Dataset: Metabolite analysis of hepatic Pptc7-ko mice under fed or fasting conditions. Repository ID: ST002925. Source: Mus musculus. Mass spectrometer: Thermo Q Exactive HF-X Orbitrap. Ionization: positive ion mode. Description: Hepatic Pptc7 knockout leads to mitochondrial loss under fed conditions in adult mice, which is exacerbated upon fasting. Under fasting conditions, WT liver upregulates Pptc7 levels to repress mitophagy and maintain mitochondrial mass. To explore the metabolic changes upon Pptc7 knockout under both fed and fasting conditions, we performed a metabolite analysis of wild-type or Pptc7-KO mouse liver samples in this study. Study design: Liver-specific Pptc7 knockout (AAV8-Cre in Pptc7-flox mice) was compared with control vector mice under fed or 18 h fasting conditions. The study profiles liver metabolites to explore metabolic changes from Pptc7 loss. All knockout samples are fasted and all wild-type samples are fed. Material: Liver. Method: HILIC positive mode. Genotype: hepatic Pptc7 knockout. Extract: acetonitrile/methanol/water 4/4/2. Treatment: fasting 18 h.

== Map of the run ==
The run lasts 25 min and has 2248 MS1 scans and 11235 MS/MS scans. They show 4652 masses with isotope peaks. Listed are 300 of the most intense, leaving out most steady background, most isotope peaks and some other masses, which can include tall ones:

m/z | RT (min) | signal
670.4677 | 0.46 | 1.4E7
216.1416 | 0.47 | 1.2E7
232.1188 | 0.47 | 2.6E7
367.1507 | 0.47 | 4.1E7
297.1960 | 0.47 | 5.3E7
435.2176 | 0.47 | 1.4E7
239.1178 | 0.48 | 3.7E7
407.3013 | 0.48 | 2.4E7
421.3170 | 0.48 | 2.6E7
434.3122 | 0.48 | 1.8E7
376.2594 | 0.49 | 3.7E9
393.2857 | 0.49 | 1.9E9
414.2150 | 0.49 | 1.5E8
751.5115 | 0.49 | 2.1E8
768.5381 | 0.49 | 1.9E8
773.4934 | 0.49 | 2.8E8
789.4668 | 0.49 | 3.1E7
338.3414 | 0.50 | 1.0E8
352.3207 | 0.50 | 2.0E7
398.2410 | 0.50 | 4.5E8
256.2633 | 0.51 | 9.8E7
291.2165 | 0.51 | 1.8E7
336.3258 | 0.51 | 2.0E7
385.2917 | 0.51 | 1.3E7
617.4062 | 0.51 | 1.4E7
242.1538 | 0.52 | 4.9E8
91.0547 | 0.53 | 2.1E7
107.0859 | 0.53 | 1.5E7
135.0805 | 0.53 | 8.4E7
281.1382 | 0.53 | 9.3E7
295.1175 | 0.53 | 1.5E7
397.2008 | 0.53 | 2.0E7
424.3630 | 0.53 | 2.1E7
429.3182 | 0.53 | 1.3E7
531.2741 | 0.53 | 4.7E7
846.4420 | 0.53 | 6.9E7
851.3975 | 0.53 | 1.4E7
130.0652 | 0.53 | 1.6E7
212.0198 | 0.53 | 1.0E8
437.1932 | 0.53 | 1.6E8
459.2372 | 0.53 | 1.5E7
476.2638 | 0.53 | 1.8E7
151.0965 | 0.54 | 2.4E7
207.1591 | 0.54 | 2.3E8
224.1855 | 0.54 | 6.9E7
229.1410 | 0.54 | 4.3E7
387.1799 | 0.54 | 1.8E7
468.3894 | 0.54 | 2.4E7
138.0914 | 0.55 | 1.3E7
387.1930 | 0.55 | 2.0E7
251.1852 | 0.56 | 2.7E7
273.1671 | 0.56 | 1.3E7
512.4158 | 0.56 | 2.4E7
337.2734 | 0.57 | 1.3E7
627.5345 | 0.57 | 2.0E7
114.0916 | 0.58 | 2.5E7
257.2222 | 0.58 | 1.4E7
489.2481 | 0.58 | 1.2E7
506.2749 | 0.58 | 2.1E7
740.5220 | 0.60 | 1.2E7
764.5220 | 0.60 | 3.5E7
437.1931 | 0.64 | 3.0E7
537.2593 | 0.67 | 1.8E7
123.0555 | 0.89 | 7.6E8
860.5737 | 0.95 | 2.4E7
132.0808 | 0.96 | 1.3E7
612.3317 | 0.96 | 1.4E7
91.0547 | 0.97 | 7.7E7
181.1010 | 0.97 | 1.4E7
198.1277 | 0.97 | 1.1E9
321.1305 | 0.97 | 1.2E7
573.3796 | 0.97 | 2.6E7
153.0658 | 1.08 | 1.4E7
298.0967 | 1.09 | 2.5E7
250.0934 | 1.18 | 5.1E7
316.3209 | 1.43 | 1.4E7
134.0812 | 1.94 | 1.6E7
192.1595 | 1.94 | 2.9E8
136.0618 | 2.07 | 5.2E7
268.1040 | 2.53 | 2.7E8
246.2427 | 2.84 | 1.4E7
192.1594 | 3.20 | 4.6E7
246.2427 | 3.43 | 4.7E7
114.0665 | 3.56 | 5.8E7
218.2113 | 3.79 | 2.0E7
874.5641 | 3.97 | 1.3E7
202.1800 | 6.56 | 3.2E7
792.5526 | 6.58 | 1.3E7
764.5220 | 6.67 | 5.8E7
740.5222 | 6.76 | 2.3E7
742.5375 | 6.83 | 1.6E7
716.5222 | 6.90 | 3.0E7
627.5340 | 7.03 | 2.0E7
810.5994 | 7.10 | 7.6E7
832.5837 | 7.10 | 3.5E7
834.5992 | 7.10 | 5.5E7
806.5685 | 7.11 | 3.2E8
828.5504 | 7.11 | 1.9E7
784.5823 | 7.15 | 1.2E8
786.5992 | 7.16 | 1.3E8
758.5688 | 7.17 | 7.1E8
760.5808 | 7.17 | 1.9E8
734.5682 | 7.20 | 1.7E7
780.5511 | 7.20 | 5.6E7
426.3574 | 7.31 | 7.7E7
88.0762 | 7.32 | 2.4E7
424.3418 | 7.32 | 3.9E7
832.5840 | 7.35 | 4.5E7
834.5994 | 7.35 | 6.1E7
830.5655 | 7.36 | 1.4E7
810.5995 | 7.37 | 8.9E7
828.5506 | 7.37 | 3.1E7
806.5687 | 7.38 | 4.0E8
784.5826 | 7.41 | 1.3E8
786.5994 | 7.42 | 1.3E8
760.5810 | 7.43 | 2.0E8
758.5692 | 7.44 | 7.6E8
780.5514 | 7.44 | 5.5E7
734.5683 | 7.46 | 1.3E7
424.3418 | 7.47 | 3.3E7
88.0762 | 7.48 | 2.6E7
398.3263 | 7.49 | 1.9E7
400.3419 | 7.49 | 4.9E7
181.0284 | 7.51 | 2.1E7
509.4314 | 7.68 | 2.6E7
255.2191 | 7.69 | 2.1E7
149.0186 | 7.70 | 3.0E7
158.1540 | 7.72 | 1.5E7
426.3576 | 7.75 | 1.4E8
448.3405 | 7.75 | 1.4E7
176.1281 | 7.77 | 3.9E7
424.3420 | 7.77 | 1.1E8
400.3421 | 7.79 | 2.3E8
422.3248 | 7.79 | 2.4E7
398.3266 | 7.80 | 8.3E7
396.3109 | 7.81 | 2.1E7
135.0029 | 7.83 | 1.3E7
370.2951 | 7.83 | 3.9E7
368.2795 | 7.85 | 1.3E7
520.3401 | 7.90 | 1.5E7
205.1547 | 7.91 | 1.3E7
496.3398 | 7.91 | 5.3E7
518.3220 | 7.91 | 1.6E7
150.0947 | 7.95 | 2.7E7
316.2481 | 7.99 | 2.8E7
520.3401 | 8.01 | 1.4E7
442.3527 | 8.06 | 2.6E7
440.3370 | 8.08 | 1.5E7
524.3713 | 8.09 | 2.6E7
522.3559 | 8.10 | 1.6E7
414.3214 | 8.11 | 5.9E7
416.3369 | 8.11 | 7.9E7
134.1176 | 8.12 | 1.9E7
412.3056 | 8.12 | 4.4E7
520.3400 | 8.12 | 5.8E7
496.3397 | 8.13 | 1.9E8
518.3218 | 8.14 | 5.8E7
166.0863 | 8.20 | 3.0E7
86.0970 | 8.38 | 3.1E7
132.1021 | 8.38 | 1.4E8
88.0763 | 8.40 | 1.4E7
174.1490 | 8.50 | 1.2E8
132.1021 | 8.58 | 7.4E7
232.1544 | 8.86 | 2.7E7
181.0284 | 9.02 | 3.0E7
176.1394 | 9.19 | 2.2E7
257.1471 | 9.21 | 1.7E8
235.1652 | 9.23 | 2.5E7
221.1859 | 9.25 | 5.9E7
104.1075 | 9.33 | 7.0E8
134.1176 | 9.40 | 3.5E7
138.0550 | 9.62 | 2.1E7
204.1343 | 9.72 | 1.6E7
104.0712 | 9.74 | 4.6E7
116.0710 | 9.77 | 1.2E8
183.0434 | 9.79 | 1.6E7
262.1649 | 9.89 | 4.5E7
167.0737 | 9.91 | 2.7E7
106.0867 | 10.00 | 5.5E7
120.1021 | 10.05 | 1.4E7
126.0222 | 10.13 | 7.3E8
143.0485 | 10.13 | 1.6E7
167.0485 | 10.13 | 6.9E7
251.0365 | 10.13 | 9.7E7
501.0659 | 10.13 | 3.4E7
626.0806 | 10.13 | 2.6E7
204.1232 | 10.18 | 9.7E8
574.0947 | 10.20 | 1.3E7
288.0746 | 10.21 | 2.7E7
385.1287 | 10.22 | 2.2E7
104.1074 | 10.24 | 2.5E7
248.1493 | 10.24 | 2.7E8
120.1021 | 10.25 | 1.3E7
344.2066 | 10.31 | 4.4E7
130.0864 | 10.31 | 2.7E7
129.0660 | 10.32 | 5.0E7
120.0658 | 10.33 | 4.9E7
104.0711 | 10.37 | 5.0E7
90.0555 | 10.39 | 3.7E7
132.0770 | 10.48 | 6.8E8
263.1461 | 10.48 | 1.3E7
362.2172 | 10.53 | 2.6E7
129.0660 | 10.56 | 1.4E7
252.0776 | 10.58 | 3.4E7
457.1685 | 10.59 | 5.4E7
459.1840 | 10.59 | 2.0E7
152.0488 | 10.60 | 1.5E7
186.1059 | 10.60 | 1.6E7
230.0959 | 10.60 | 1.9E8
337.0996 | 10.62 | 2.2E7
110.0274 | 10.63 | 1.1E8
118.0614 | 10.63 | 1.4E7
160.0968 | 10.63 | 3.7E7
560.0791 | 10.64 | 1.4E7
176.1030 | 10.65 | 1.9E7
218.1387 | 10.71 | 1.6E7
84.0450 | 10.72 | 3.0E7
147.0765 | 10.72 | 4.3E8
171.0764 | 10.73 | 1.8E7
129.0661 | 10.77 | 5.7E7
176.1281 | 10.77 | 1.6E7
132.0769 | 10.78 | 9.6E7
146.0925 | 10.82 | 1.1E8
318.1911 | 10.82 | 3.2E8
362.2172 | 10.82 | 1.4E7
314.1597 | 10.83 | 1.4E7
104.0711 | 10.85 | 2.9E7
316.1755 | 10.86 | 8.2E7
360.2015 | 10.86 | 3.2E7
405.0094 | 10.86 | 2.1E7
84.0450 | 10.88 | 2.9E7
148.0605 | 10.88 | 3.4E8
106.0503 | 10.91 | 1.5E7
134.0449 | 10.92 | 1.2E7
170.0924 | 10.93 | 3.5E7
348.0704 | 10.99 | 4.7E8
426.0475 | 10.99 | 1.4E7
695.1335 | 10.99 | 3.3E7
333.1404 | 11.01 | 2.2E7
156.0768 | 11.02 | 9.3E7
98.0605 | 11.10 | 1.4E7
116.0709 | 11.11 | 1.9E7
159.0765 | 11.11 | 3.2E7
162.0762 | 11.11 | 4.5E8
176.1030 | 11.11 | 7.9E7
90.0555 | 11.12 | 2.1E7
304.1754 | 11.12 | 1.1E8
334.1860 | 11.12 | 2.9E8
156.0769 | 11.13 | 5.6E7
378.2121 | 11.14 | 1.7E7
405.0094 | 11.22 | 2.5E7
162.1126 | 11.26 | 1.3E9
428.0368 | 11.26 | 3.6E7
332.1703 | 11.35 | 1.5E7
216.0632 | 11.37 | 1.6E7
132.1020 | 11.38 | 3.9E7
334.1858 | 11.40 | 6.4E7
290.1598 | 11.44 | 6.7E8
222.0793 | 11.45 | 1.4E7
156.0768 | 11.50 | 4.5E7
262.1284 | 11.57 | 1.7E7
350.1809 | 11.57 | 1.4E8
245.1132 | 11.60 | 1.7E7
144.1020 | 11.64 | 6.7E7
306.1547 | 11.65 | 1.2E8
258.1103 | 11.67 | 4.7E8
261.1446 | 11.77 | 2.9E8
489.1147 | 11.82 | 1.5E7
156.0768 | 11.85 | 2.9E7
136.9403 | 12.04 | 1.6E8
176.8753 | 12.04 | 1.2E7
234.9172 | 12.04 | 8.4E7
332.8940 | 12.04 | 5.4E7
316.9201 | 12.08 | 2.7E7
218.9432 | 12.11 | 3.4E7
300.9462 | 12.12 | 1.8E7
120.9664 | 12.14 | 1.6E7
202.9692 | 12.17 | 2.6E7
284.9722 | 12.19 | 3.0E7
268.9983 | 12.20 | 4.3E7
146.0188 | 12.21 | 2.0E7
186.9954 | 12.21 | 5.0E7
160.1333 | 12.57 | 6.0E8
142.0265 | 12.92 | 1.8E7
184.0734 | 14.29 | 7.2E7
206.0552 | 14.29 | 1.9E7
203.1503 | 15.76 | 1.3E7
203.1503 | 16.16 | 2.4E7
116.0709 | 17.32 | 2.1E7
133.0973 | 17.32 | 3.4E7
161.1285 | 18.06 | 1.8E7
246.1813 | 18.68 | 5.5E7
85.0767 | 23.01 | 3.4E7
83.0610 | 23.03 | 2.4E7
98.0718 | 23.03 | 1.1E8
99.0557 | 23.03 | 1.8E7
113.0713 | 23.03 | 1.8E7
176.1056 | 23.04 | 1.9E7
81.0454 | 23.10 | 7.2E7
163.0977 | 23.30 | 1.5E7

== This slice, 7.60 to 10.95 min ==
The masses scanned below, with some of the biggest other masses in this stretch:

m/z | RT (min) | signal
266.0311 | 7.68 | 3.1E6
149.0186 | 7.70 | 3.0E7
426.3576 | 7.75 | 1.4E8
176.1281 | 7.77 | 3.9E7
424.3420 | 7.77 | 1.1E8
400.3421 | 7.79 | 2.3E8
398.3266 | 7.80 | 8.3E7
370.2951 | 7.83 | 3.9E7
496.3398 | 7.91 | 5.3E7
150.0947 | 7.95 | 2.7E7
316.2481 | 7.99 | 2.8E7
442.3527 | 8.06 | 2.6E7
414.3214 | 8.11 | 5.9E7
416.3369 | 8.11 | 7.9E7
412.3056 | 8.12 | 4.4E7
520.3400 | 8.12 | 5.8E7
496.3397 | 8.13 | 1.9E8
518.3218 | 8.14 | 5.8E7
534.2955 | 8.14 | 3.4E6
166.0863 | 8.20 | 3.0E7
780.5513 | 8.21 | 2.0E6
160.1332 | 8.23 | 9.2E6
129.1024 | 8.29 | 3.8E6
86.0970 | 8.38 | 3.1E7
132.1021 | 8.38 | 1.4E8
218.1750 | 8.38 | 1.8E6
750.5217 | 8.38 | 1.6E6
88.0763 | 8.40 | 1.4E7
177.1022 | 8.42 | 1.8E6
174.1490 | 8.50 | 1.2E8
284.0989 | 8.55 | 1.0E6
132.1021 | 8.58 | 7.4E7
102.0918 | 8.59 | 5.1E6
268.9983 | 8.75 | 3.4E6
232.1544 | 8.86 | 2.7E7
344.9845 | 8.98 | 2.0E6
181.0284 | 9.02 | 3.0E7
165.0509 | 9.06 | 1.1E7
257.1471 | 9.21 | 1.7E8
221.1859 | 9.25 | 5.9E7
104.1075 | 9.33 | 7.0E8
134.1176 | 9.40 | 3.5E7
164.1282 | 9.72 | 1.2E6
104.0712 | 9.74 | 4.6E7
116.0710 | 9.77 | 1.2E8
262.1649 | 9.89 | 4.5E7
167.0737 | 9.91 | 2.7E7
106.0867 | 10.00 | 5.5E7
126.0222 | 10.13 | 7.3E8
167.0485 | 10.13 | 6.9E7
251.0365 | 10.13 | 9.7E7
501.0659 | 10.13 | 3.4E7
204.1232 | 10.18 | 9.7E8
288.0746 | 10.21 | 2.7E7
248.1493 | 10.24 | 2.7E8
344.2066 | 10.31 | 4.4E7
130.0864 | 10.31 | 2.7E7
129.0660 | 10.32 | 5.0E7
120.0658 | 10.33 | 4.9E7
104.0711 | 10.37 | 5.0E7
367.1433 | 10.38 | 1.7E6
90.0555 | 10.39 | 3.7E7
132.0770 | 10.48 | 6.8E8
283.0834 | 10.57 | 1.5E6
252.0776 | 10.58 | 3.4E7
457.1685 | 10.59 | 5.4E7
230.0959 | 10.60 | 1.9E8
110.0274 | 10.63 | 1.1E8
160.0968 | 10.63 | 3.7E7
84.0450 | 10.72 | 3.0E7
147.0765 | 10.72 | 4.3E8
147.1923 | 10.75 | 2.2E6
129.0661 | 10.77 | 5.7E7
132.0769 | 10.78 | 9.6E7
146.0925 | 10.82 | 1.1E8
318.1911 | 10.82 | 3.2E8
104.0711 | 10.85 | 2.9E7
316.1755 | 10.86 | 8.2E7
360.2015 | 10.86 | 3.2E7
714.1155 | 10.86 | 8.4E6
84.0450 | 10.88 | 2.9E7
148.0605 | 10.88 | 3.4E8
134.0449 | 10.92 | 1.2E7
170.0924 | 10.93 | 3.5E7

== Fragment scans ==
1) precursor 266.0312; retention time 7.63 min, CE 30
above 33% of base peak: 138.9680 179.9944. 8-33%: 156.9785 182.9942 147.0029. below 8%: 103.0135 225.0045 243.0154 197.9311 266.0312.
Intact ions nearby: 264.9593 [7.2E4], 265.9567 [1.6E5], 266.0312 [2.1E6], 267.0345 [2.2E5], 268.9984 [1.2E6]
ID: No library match. Ranked ion formulas (unconfirmed): C12H12NO2S2+ 0.30.

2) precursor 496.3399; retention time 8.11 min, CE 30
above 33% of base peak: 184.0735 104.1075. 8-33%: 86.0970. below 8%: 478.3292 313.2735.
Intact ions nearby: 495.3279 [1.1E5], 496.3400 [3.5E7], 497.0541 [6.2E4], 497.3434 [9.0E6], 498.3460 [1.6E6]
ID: Lipid: LPC 16:0 (C24H50NO7P, [M+H]+).
Peak formulas, by exact mass:
86.0970 C5H12N+
104.1075 C5H14NO+
184.0735 C5H15NO4P+
478.3292 C24H49NO6P+

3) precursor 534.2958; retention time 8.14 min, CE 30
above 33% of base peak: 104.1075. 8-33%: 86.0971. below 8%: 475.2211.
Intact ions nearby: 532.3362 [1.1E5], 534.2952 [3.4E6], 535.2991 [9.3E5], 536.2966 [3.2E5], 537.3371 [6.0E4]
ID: Elutes with scan 2, and the two masses fit one molecule, C24H50NO7P, as [M+H]+ there and [M+K]+ here. Probably LPC 16:0, C24H50NO7P, as [M+K]+. (p = 0.82).
Peak formulas, by exact mass:
86.0971 C5H12N+
104.1075 C5H14NO+

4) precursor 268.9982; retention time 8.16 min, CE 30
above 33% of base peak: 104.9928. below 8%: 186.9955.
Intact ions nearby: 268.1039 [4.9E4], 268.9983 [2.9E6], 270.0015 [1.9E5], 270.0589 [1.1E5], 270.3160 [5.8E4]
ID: Probably not a sample metabolite as such: salt cluster ion, C6H9O6Na4+. A better scan would help confirm this. (p = 0.95)

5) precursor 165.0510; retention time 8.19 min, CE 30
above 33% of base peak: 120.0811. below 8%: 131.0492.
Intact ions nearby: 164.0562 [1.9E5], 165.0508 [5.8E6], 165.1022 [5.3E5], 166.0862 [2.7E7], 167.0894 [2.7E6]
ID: Probably not a sample metabolite as such: magnesium adduct ion, MgC6H9N2O2+. A better scan would help confirm this. (p = 0.92)

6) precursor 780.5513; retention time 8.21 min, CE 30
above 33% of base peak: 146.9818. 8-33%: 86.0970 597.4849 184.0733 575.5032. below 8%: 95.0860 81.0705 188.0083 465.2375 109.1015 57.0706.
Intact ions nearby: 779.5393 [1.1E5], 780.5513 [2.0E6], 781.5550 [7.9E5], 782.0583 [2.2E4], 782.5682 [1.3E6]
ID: Likely formula C42H80NO8P ([M+Na]+, ion C42H80NNaO8P+). (p = 0.82). Likely class: Glycerophospholipids.
Peak formulas, by exact mass:
81.0705 C6H9+
86.0970 C5H12N+
95.0860 C7H11+
146.9818 C2H5NaO4P+
188.0083 C4H8NNaO4P+
465.2375 C23H39NaO6P+

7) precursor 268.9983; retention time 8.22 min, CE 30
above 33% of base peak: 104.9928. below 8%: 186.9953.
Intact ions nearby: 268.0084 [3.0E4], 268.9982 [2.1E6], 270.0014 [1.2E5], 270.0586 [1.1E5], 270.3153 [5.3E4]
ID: Probably not a sample metabolite as such: salt cluster ion, C6H9O6Na4+. A better scan would help confirm this. (p = 0.95)

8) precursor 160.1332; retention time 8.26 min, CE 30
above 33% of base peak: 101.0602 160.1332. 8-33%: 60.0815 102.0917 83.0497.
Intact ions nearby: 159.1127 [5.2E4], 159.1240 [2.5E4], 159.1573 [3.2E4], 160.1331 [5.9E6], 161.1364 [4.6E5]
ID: Tentatively (2-hydroxy-4-oxopentyl)-trimethylazanium, CC(=O)CC(O)C[N+](C)(C)C (C8H18NO2, [M]+). (p = 0.62).
Peak formulas, by exact mass:
60.0815 C3H10N+
83.0497 C5H7O+
101.0602 C5H9O2+
102.0917 C5H12NO+
160.1332 C8H18NO2+ precursor
Structure candidates for C8H18NO2 [M]+, most likely first:
0.62 (2-hydroxy-4-oxopentyl)-trimethylazanium, CC(=O)CC(O)C[N+](C)(C)C
0.38 not listed

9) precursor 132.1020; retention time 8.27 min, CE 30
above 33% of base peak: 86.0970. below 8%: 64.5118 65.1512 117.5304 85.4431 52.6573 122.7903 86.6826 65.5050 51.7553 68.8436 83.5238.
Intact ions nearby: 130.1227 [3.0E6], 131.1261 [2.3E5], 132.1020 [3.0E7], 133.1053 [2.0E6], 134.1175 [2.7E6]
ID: Likely formula C6H13NO2 ([M+H]+, ion C6H14NO2+). (p = 0.72). Likely class: Carboxylic acids and derivatives. A better scan would help confirm this.
Peak formulas, by exact mass:
86.0970 C5H12N+
Structure candidates for C6H13NO2 [M+H]+, most likely first:
0.25 Isoleucine, CCC(C)C(N)C(=O)O
0.06 Leucine, CC(C)CC(N)C(=O)O
0.03 Norleucine, CCCCC(N)C(=O)O
0.66 not listed

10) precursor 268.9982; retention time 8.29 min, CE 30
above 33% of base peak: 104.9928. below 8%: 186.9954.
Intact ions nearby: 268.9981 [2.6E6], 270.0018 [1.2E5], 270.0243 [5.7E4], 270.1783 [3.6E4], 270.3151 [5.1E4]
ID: Probably not a sample metabolite as such: salt cluster ion, C6H9O6Na4+. A better scan would help confirm this. (p = 0.95)

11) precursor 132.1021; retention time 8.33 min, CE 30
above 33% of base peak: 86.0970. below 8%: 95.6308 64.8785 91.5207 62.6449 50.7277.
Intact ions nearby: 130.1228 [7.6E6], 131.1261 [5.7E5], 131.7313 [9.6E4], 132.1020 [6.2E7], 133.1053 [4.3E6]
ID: Likely formula C6H13NO2 ([M+H]+, ion C6H14NO2+). (p = 0.72). Likely class: Carboxylic acids and derivatives. A better scan would help confirm this.
Peak formulas, by exact mass:
86.0970 C5H12N+
Structure candidates for C6H13NO2 [M+H]+, most likely first:
0.25 Isoleucine, CCC(C)C(N)C(=O)O
0.04 Leucine, CC(C)CC(N)C(=O)O
0.71 not listed

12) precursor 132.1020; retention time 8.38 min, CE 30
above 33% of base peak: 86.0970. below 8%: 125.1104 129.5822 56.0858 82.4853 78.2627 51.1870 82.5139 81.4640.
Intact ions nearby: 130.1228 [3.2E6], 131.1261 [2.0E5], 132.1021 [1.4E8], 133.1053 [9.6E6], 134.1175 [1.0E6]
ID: Likely formula C6H13NO2 ([M+H]+, ion C6H14NO2+). (p = 0.77). Likely class: Carboxylic acids and derivatives.
Peak formulas, by exact mass:
86.0970 C5H12N+
Structure candidates for C6H13NO2 [M+H]+, most likely first:
0.27 Isoleucine, CCC(C)C(N)C(=O)O
0.07 Leucine, CC(C)CC(N)C(=O)O
0.03 Norleucine, CCCCC(N)C(=O)O
0.63 not listed

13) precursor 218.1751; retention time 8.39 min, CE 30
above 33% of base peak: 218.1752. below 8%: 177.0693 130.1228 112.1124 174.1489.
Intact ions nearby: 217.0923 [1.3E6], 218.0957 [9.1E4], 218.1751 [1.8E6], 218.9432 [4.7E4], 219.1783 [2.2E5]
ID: Ion formula C11H24NO3+; adduct and structure open. (p = 0.96).
Peak formulas, by exact mass:
112.1124 C7H14N+
130.1228 C7H16NO+
174.1489 C9H20NO2+
218.1752 C11H24NO3+ precursor

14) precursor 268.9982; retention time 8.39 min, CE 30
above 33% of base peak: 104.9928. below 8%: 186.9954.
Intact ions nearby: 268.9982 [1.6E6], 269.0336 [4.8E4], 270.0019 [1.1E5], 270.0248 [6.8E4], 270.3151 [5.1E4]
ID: Probably not a sample metabolite as such: salt cluster ion, C6H9O6Na4+. A better scan would help confirm this. (p = 0.95)

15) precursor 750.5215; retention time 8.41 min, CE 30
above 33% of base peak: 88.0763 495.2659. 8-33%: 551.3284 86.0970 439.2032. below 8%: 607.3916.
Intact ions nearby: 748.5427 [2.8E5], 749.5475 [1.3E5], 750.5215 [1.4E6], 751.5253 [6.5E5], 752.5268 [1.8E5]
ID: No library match. Ranked ion formulas (unconfirmed): C46H73NO5P+ 0.29. Low-mass fragments fit 88.0763 C4H10NO+, 86.0970 C5H12N+.

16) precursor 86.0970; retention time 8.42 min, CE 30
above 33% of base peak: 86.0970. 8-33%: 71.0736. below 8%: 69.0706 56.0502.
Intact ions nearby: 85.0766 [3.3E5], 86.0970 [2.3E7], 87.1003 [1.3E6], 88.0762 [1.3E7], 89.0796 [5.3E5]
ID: Best ion formula, uncertain: C5H12N+. (p = 0.84).
Peak formulas, by exact mass:
56.0502 C3H6N+
69.0706 C5H9+
86.0970 C5H12N+ precursor
Structure candidates, most likely first:
0.17 n,n,n-trimethylethenaminium, C=C[N+](C)(C)C as [M]+
0.07 diethyl(methanidylidene)azanium, [CH-]=[N+](CC)CC as [M+H]+
0.03 N-ethenyl-N-methylethanamine, C=CN(C)CC as [M+H]+
0.73 not listed

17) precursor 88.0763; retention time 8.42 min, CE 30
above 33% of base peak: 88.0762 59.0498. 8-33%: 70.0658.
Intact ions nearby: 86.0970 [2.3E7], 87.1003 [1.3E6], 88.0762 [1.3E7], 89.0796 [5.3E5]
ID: Best ion formula, uncertain: C4H10NO+. (p = 0.85).
Peak formulas, by exact mass:
59.0498 C3H7O+
70.0658 C4H8N+
88.0762 C4H10NO+ precursor

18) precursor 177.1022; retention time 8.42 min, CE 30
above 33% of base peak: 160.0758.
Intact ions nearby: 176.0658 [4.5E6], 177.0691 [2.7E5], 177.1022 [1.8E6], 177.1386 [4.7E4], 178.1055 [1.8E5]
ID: Likely formula C10H12N2O ([M+H]+, ion C10H13N2O+). (p = 0.77).
Peak formulas, by exact mass:
160.0758 C10H10NO+

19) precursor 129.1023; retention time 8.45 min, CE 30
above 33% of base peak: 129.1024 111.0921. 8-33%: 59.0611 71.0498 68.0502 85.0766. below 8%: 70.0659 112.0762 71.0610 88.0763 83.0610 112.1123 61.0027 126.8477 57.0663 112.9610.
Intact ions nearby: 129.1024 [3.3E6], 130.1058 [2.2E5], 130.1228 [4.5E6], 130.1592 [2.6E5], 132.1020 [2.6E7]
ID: Likely formula C6H12N2O ([M+H]+, ion C6H13N2O+). (p = 0.77).
Peak formulas, by exact mass:
59.0611 C2H7N2+
68.0502 C4H6N+
70.0659 C4H8N+
71.0498 C4H7O+
71.0610 C3H7N2+
83.0610 C4H7N2+
85.0766 C4H9N2+
88.0763 C4H10NO+
111.0921 C6H11N2+
112.0762 C6H10NO+
129.1024 C6H13N2O+ precursor

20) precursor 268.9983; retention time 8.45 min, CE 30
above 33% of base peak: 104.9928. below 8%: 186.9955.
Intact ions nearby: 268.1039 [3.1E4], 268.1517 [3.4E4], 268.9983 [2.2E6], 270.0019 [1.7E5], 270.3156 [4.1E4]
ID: Probably not a sample metabolite as such: salt cluster ion, C6H9O6Na4+. A better scan would help confirm this. (p = 0.95)

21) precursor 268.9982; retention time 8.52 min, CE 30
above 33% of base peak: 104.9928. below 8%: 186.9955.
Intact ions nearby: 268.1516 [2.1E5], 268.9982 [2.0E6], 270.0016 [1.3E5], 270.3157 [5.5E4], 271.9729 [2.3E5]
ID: Probably not a sample metabolite as such: salt cluster ion, C6H9O6Na4+. A better scan would help confirm this. (p = 0.95)

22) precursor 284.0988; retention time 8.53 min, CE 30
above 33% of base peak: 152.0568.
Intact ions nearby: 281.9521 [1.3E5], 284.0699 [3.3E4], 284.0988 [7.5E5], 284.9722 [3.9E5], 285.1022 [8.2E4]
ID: Ion formula C10H14N5O5+; adduct and structure open. A better scan would help confirm this. (p = 0.95).
Peak formulas, by exact mass:
152.0568 C5H6N5O+
Structure candidates for C10H13N5O5 [M+H]+, most likely first:
0.29 Guanosine, Nc1nc2c(ncn2C2OC(CO)C(O)C2O)c(=O)[nH]1
0.05 Crotonoside, Nc1nc(O)nc2c1ncn2C1OC(CO)C(O)C1O
0.66 not listed

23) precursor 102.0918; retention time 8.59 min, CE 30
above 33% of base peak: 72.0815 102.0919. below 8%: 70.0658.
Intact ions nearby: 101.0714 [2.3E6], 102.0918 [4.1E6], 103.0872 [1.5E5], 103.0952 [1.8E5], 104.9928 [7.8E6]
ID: Best ion formula, uncertain: C5H12NO+. (p = 0.86).
Peak formulas, by exact mass:
70.0658 C4H8N+
72.0815 C4H10N+
102.0919 C5H12NO+ precursor

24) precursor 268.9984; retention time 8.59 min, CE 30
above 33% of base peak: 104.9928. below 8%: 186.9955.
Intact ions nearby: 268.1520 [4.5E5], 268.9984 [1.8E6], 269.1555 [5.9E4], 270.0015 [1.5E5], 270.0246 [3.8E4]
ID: Probably not a sample metabolite as such: salt cluster ion, C6H9O6Na4+. A better scan would help confirm this. (p = 0.95)

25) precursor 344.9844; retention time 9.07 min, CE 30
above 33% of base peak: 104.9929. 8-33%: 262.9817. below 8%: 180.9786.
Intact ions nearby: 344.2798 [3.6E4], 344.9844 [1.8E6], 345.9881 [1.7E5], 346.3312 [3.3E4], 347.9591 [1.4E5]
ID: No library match. Ranked ion formulas (unconfirmed): C7H7N4NaO9P+ 0.87. If right, neutral C7H7N4O9P, [M+Na]+.

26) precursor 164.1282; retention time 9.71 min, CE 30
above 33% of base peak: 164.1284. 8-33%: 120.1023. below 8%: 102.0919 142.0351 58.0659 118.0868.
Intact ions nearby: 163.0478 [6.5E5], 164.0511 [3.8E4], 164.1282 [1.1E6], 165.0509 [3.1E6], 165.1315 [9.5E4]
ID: [M]+ of C7H18NO3, probably tris(2-hydroxyethyl)-methylazanium, C[N+](CCO)(CCO)CCO. (p = 0.72). Likely class: Organonitrogen compounds.
Peak formulas, by exact mass:
58.0659 C3H8N+
102.0919 C5H12NO+
118.0868 C5H12NO2+
120.1023 C5H14NO2+
164.1284 C7H18NO3+ precursor
Structure candidates for C7H18NO3 [M]+, most likely first:
0.72 tris(2-hydroxyethyl)-methylazanium, C[N+](CCO)(CCO)CCO
0.28 not listed

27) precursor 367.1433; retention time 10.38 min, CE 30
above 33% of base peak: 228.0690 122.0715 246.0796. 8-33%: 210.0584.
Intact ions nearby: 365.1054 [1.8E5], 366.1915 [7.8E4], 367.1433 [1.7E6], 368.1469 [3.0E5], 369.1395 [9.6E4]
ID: Best ion formula, uncertain: C16H23N4O4S+. (p = 0.90).
Peak formulas, by exact mass:
122.0715 C6H8N3+
210.0584 C10H12NO2S+
228.0690 C10H14NO3S+
246.0796 C10H16NO4S+

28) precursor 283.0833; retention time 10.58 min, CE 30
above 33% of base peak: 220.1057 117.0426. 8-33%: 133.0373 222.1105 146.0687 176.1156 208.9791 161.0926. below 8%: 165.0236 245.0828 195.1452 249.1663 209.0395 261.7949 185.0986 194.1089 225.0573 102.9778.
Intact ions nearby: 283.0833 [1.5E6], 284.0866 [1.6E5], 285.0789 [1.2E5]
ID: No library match. Ranked ion formulas (unconfirmed): C9H16N4NaO3S+ 0.28.

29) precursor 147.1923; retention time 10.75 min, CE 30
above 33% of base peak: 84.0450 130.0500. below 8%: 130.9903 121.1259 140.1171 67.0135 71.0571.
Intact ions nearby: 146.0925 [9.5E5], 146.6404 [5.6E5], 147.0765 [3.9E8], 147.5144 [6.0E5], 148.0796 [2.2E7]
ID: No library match. Formula: undetermined. The spectrum may be mixed.

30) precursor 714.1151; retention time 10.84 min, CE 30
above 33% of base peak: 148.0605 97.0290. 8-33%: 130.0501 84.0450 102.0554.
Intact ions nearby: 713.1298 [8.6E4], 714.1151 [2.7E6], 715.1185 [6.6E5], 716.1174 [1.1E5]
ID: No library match. Formula: undetermined. Low-mass fragments fit 130.0501 C5H8NO3+, 102.0554 C4H8NO2+, 97.0290 C5H5O2+, 84.0450 C4H6NO+.

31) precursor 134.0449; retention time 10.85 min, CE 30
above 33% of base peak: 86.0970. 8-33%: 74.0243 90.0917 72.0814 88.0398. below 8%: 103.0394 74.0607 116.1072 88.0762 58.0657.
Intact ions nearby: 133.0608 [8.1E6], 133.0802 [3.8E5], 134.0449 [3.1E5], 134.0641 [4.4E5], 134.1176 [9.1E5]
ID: Ion formula C4H8NO4+; adduct and structure open. Much of the strong signal is not assigned to this ion. The spectrum may be mixed.

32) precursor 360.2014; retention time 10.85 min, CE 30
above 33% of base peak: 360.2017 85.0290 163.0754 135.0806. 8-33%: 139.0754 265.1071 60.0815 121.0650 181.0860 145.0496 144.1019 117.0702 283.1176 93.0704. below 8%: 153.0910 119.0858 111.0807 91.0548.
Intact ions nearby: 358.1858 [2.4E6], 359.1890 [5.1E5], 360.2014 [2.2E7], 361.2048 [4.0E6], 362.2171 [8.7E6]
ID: A weak lead: CAR 10:2;O3, C17H29NO7, [M+H]+. (p = 0.80).
Peak formulas, by exact mass:
60.0815 C3H10N+
85.0290 C4H5O2+
93.0704 C7H9+
117.0702 C9H9+
121.0650 C8H9O+
135.0806 C9H11O+
139.0754 C8H11O2+
144.1019 C7H14NO2+
145.0496 C6H9O4+
153.0910 C9H13O2+
163.0754 C10H11O2+
181.0860 C10H13O3+
265.1071 C14H17O5+
283.1176 C14H19O6+
360.2017 C17H30NO7+ precursor

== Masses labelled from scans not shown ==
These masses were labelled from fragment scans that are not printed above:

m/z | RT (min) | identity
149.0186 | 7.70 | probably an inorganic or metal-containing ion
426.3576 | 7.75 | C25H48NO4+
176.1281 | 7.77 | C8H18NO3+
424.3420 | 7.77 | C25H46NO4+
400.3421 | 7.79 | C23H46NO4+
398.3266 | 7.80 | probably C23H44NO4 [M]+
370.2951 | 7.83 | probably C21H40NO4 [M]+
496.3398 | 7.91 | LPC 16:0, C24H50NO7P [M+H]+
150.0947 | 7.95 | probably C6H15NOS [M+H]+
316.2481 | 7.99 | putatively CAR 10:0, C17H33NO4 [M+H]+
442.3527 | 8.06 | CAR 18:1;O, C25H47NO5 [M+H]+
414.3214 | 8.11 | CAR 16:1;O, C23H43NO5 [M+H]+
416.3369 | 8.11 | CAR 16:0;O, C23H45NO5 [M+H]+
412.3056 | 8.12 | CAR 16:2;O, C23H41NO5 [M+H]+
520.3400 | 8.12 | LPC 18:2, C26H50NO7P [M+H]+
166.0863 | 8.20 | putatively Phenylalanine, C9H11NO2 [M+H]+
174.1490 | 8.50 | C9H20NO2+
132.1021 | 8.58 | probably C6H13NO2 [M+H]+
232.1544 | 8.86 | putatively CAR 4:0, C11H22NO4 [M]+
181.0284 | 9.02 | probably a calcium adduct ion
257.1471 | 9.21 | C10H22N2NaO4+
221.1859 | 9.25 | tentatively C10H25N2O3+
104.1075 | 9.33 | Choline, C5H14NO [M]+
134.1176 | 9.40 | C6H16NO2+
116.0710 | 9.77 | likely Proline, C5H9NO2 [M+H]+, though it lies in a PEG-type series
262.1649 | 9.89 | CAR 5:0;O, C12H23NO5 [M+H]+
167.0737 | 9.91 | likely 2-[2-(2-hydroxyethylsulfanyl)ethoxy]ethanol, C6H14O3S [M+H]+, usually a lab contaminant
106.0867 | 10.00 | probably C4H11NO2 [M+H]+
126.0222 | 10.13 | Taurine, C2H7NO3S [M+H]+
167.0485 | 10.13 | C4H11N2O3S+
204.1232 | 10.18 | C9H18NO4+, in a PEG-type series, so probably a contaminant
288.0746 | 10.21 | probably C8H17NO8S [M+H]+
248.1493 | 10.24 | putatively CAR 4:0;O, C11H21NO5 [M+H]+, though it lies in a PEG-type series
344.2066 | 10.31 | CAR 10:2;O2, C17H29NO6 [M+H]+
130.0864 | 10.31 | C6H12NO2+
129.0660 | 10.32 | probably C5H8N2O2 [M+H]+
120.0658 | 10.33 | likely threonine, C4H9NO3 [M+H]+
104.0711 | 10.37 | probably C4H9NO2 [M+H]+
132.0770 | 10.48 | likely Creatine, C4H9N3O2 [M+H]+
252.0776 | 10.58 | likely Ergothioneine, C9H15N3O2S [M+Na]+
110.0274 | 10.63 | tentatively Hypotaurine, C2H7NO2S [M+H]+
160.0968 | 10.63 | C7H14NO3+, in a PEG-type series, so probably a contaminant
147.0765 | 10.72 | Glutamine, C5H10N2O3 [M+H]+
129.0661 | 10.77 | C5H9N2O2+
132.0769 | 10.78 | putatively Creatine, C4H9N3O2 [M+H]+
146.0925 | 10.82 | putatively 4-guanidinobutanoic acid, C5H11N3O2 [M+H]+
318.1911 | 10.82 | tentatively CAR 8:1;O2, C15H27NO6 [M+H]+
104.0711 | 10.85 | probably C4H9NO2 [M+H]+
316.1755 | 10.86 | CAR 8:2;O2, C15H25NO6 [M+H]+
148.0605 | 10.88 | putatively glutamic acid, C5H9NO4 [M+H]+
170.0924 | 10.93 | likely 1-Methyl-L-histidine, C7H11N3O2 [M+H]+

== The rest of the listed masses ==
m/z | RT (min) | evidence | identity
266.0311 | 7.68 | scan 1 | unknown
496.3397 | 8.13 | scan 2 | LPC 16:0, C24H50NO7P [M+H]+
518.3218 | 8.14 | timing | probably [M+Na]+ of the molecule that gives 496.3397 (LPC 16:0)
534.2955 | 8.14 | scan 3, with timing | probably [M+K]+ of the molecule that gives 496.3397 (LPC 16:0)
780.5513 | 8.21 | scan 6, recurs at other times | probably C42H80NO8P [M+Na]+ (perhaps background, or a peak's tail)
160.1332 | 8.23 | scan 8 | tentatively (2-hydroxy-4-oxopentyl)-trimethylazanium, C8H18NO2 [M]+
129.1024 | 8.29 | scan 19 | probably C6H12N2O [M+H]+
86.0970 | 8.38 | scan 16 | tentatively C5H12N+
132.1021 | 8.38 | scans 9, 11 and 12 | probably C6H13NO2 [M+H]+
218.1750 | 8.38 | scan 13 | C11H24NO3+
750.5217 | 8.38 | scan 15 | unknown
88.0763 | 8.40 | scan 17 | tentatively C4H10NO+
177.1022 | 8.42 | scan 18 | probably C10H12N2O [M+H]+
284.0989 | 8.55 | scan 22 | probably C10H14N5O5+
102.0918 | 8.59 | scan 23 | tentatively C5H12NO+
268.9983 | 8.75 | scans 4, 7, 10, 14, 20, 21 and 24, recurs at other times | probably a salt cluster ion (perhaps background, or a peak's tail)
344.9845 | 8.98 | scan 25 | unknown
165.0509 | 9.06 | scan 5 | probably a magnesium adduct ion
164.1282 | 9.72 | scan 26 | likely tris(2-hydroxyethyl)-methylazanium, C7H18NO3 [M]+, usually a lab contaminant
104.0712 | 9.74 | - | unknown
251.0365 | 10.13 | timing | probably [2M+H]+ of the molecule that gives 126.0222 (Taurine)
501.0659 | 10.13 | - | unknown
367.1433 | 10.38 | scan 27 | tentatively C16H23N4O4S+
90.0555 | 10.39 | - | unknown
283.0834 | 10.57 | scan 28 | unknown
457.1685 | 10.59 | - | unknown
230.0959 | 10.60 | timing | probably [M+H]+ of the molecule that gives 252.0776 (likely Ergothioneine)
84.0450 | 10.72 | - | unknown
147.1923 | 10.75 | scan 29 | unknown
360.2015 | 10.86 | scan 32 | tentatively CAR 10:2;O3, C17H29NO7 [M+H]+
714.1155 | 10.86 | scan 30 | unknown
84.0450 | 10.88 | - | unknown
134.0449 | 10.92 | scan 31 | probably C4H8NO4+ (the spectrum may be mixed)

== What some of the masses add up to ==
- At 8.13 min, 3 masses probably come from one molecule, LPC 16:0 (C24H50NO7P): 496.3397 [M+H]+, 518.3218 [M+Na]+ and 534.2955 [M+K]+.
- At 10.13 min, 2 masses probably come from one molecule, Taurine (C2H7NO3S): 126.0222 [M+H]+ and 251.0365 [2M+H]+.
- At 10.58 min, 2 masses probably come from one molecule, likely Ergothioneine (C9H15N3O2S): 252.0776 [M+Na]+ and 230.0959 [M+H]+.